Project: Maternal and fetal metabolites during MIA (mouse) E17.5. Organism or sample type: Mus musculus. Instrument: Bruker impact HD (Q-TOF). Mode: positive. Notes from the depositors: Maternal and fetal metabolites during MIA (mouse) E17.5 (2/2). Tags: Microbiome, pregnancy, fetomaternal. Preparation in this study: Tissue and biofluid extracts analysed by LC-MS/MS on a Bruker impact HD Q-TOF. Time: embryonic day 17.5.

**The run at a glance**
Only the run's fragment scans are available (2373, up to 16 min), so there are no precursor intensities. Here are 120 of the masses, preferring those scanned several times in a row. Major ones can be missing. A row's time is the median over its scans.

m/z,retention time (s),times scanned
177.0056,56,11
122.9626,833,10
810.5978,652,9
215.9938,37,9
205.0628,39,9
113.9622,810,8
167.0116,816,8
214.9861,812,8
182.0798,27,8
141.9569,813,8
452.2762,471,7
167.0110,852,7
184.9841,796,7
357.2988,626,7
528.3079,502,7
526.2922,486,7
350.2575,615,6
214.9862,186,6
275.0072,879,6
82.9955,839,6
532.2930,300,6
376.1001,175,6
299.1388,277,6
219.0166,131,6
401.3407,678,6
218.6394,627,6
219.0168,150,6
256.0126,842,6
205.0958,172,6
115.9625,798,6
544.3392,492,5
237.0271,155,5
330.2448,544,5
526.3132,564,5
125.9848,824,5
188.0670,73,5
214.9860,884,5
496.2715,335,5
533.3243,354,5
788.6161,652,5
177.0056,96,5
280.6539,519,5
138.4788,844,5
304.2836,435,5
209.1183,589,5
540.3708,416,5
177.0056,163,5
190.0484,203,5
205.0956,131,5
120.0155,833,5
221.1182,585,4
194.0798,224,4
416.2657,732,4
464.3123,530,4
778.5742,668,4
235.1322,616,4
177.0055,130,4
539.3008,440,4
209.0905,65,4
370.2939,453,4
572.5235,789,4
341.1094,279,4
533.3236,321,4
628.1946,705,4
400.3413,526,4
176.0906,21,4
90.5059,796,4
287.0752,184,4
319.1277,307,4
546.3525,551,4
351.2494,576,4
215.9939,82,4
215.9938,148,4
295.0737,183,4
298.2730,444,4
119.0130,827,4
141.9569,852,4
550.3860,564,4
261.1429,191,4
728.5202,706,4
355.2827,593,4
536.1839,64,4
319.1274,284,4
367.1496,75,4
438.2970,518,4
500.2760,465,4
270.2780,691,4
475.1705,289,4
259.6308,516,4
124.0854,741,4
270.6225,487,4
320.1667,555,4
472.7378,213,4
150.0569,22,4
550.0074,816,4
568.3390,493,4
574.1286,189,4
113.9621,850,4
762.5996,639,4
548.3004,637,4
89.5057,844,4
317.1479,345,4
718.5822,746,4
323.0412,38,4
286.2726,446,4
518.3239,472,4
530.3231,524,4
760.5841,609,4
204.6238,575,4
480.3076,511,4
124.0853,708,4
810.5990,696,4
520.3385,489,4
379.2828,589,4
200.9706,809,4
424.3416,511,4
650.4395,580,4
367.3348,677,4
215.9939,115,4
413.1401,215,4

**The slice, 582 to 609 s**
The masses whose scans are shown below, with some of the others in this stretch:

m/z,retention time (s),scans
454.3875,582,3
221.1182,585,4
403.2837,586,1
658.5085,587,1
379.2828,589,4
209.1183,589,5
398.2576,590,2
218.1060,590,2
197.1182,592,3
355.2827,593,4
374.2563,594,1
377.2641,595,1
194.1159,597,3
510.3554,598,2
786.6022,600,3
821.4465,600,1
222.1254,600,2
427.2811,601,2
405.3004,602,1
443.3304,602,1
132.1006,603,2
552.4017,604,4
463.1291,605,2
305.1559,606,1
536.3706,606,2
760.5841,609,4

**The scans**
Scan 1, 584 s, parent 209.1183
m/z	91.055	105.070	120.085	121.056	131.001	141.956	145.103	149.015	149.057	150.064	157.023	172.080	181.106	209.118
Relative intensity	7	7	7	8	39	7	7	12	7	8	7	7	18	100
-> Losses from the precursor: CH2O2 + H2O to 145.103. Fragments with one fitting formula: 105.070 C8H9+. Formula: undetermined. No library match.

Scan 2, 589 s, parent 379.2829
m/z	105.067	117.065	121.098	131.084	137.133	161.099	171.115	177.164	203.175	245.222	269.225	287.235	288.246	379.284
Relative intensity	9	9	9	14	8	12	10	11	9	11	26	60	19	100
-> Tentatively the lipid MG 20:4 (C23H38O4, [M+H]+). Estimated probability 0.56.
Assigned peaks:
- 131.084 = C10H11+
- 171.115 = C13H15+
- 269.225 = C20H29+
- 287.235 = C20H31O+ (loss of C3H8O3)
- 379.284 = C23H39O4+ (precursor)

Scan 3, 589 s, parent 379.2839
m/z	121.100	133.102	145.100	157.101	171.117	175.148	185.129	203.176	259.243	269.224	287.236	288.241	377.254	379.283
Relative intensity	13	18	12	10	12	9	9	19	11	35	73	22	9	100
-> Likely formula C23H38O4 ([M+H]+, ion C23H39O4+). Estimated probability 0.94.
Assigned peaks:
- 121.100 = C9H13+
- 145.100 = C11H13+
- 175.148 = C13H19+
- 203.176 = C15H23+
- 269.224 = C20H29+
- 287.236 = C20H31O+ (loss of C3H8O3)
- 379.283 = C23H39O4+ (precursor)

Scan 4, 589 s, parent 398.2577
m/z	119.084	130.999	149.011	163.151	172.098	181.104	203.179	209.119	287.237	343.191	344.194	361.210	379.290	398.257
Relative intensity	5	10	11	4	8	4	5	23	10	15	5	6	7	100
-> Formula: undetermined. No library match.

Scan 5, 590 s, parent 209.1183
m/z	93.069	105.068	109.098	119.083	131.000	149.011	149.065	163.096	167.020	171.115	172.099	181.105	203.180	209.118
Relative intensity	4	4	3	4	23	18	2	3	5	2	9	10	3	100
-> Fragments with one fitting formula: 93.069 C7H9+. Formula: undetermined. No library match.

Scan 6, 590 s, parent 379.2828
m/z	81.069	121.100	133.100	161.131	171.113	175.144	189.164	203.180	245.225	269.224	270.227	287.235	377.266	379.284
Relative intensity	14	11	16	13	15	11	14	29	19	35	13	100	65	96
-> Likely formula C23H38O4 ([M+H]+, ion C23H39O4+). Estimated probability 0.96.
Assigned peaks:
- 81.069 = C6H9+
- 121.100 = C9H13+
- 133.100 = C10H13+
- 161.131 = C12H17+
- 245.225 = C18H29+
- 269.224 = C20H29+
- 287.235 = C20H31O+ (loss of C3H8O3)
- 379.284 = C23H39O4+ (precursor)

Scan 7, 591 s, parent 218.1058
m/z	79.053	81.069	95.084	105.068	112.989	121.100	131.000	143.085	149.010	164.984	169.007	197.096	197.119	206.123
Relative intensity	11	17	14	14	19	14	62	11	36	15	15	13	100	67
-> Fragments with one fitting formula: 143.085 C11H11+, 81.069 C6H9+, 79.053 C6H7+. Formula: undetermined. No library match.

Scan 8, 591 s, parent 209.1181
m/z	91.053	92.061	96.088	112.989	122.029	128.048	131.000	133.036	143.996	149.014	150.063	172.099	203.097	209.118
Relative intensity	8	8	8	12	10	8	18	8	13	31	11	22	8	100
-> Formula: undetermined. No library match.

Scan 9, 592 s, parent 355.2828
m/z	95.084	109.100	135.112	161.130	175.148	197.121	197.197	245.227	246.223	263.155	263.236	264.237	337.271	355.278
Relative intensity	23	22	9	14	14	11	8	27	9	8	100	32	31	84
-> Losses from the precursor: H2O to 337.271. Fragments with one fitting formula: 109.100 C8H13+. Formula: undetermined. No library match.

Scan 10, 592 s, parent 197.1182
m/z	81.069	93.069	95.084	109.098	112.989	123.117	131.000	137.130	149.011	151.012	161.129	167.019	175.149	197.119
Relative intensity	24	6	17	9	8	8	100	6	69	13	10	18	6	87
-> Fragments with one fitting formula: 123.117 C9H15+. Formula: undetermined. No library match.

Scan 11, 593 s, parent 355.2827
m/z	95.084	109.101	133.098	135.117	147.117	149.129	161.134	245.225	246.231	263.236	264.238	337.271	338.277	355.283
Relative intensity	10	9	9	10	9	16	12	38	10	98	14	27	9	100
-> Tentatively the lipid MG 18:2 (C21H38O4, [M+H]+). Estimated probability 0.57.
Assigned peaks:
- 95.084 = C7H11+
- 109.101 = C8H13+
- 135.117 = C10H15+
- 147.117 = C11H15+
- 245.225 = C18H29+
- 263.236 = C18H31O+ (loss of C3H8O3)
- 337.271 = C21H37O3+ (loss of H2O)
- 355.283 = C21H39O4+ (precursor)

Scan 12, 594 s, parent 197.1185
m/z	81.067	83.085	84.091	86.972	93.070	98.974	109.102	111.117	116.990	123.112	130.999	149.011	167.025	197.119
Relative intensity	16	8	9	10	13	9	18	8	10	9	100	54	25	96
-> Fragments with one fitting formula: 111.117 C8H15+, 93.070 C7H9+, 83.085 C6H11+. Formula: undetermined. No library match.

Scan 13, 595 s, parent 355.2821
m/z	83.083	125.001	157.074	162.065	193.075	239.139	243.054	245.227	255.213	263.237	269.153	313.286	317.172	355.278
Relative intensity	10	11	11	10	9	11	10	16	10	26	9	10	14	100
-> Ion formula probably C21H39O4+.

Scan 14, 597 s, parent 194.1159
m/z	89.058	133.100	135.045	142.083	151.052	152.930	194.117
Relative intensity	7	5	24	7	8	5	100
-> Ion formula probably C11H16NO2+. A better scan would help confirm this.

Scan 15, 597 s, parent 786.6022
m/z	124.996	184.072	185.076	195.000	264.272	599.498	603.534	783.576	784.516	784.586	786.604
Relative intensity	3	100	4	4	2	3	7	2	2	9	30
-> phosphatidylcholine; PC 36:2; C44H84NO8P; [M+H]+.
Assigned peaks:
- 184.072 = C5H15NO4P+

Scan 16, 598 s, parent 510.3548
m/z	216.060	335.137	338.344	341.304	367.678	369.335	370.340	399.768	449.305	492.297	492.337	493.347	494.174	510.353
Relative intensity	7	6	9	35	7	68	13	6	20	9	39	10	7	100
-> Probably LPE 20:0, C25H52NO7P, as [M+H]+. Estimated probability 0.74.
Assigned peaks:
- 216.060 = C5H15NO6P+
- 369.335 = C23H45O3+
- 492.337 = C25H51NO6P+ (loss of H2O)
- 510.353 = C25H53NO7P+ (precursor)

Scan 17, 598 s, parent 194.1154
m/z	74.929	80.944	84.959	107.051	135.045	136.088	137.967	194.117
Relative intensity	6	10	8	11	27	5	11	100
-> Ion formula probably C11H16NO2+. A better scan would help confirm this.

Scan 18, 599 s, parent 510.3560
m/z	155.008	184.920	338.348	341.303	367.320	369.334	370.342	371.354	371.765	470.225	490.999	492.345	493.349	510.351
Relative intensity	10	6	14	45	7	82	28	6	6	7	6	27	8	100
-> Ion formula probably C25H53NO7P+. Estimated probability 0.74. Likely class: Glycerophospholipids.
Assigned peaks:
- 155.008 = C3H8O5P+
- 341.303 = C21H41O3+
- 367.320 = C23H43O3+
- 369.334 = C23H45O3+
- 510.351 = C25H53NO7P+ (precursor)

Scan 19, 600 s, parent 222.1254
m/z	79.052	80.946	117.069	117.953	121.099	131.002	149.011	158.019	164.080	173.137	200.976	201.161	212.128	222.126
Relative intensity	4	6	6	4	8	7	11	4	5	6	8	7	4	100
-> Fragments with one fitting formula: 117.069 C9H9+. Formula: undetermined. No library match.

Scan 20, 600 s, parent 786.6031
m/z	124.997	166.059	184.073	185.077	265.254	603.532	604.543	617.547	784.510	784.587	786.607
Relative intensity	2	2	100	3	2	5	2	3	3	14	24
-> The ion is C44H85NO8P+. Estimated probability 1.00. Likely class: Glycerophospholipids.
Assigned peaks:
- 184.073 = C5H15NO4P+
- 603.532 = C39H71O4+

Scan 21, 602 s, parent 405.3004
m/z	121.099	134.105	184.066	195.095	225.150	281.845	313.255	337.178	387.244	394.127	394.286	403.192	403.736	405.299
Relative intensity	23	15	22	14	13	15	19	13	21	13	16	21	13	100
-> Formula: undetermined. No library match.

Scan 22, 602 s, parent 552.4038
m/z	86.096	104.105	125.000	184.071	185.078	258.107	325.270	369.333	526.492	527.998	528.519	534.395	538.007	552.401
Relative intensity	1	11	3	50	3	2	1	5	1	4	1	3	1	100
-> LPC 20:0, C28H58NO7P, [M+H]+; lysophosphatidylcholine by its class-specific fragments.
Assigned peaks:
- 104.105 = C5H14NO+
- 125.000 = C2H6O4P+
- 184.071 = C5H15NO4P+
- 258.107 = C8H21NO6P+
- 369.333 = C23H45O3+
- 552.401 = C28H59NO7P+ (precursor)

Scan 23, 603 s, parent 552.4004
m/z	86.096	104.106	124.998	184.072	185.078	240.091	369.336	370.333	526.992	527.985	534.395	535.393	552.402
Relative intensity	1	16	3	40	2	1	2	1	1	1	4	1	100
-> Fragments are those of a lysophosphatidylcholine. Mass fits LPC 20:0, C28H58NO7P, as [M+H]+. The spectrum gives chain length, not branching or attachment site.
Assigned peaks:
- 104.106 = C5H14NO+
- 124.998 = C2H6O4P+
- 184.072 = C5H15NO4P+
- 552.402 = C28H59NO7P+ (precursor)

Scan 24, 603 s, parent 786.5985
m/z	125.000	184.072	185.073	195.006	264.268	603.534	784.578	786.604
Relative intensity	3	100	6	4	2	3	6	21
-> Level 3: PC 36:2 | C44H84NO8P | [M+H]+. Only the total of carbons and double bonds is known.
Assigned peaks:
- 184.072 = C5H15NO4P+

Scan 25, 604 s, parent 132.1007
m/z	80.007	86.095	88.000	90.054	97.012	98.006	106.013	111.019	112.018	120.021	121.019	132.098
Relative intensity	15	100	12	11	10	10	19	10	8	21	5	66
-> Losses from the precursor: C3H6 to 90.054, CH2O2 to 86.095. Fragments with one fitting formula: 90.054 C3H8NO2+, 86.095 C5H12N+. Possible markers: 86.095 (leucine or isoleucine immonium). Formula candidates: C6H14NO2+ 0.21. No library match.

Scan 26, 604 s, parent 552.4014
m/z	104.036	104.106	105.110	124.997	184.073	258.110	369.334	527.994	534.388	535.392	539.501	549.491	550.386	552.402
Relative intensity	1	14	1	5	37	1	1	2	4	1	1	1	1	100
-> lysophosphatidylcholine; LPC 20:0; C28H58NO7P; [M+H]+.
Assigned peaks:
- 104.106 = C5H14NO+
- 184.073 = C5H15NO4P+
- 534.388 = C28H57NO6P+ (loss of H2O)
- 552.402 = C28H59NO7P+ (precursor)

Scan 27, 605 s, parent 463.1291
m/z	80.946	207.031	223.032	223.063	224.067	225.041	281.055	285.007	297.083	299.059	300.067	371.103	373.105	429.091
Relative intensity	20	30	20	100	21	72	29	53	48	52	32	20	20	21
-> Formula: undetermined. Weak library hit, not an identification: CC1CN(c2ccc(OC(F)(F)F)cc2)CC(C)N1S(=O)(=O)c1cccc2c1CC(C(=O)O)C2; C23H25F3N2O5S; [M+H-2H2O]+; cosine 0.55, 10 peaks.

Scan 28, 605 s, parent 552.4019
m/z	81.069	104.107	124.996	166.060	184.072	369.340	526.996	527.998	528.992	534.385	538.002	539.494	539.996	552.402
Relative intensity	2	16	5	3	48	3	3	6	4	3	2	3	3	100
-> lysophosphatidylcholine; LPC 20:0; C28H58NO7P; [M+H]+. Branching and the place of the chain on the backbone are not determined.
Assigned peaks:
- 81.069 = C6H9+
- 104.107 = C5H14NO+
- 184.072 = C5H15NO4P+
- 534.385 = C28H57NO6P+ (loss of H2O)
- 552.402 = C28H59NO7P+ (precursor)

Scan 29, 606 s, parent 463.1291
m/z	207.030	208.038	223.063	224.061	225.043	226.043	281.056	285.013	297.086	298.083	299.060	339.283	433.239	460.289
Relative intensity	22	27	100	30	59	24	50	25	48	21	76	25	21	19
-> Likely siloxane background ion. Estimated probability 0.79.

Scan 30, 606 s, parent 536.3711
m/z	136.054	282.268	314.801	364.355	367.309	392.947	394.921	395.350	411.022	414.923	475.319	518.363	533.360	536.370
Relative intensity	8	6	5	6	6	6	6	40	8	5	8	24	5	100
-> LPE 22:1, C27H54NO7P, [M+H]+; lysophosphatidylethanolamine by its class-specific fragments. Double-bond position and branching are not determined.
Assigned peaks:
- 364.355 = C24H46NO+
- 395.350 = C25H47O3+
- 536.370 = C27H55NO7P+ (precursor)

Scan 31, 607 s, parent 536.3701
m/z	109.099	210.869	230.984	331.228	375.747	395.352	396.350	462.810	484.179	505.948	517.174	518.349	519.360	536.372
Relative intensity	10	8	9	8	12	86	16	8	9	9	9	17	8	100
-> [M+H]+ of LPE 22:1, C27H54NO7P (rule-based lipid annotation). Double-bond position and branching are not determined.
Assigned peaks:
- 109.099 = C8H13+
- 395.352 = C25H47O3+
- 536.372 = C27H55NO7P+ (precursor)

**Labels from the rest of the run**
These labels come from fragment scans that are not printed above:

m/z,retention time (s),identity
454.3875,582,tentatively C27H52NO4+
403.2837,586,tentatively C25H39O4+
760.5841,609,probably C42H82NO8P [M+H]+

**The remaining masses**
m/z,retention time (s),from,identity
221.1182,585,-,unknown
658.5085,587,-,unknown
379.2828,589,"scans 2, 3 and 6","tentatively MG 20:4, C23H38O4 [M+H]+"
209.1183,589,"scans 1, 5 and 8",unknown
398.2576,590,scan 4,unknown
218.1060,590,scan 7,unknown
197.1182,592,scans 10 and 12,unknown
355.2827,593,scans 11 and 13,"tentatively MG 18:2, C21H38O4 [M+H]+"
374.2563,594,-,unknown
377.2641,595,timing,probably [M+Na]+ of the molecule that gives 355.2827 (tentatively MG 18:2)
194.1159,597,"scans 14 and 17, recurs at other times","tentatively C11H16NO2+ (perhaps background, or a peak's tail)"
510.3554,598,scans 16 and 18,"likely LPE 20:0, C25H52NO7P [M+H]+"
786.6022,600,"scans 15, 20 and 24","PC 36:2, C44H84NO8P [M+H]+"
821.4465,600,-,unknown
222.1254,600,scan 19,unknown
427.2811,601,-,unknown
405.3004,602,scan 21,unknown
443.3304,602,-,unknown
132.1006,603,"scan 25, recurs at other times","unknown (perhaps background, or a peak's tail)"
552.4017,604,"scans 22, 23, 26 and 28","LPC 20:0, C28H58NO7P [M+H]+"
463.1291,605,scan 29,probably a siloxane background ion
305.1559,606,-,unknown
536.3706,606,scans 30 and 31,"LPE 22:1, C27H54NO7P [M+H]+"

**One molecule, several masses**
- At 593 s, 2 masses probably come from one molecule, tentatively MG 18:2 (C21H38O4): 355.2827 [M+H]+ and 377.2641 [M+Na]+.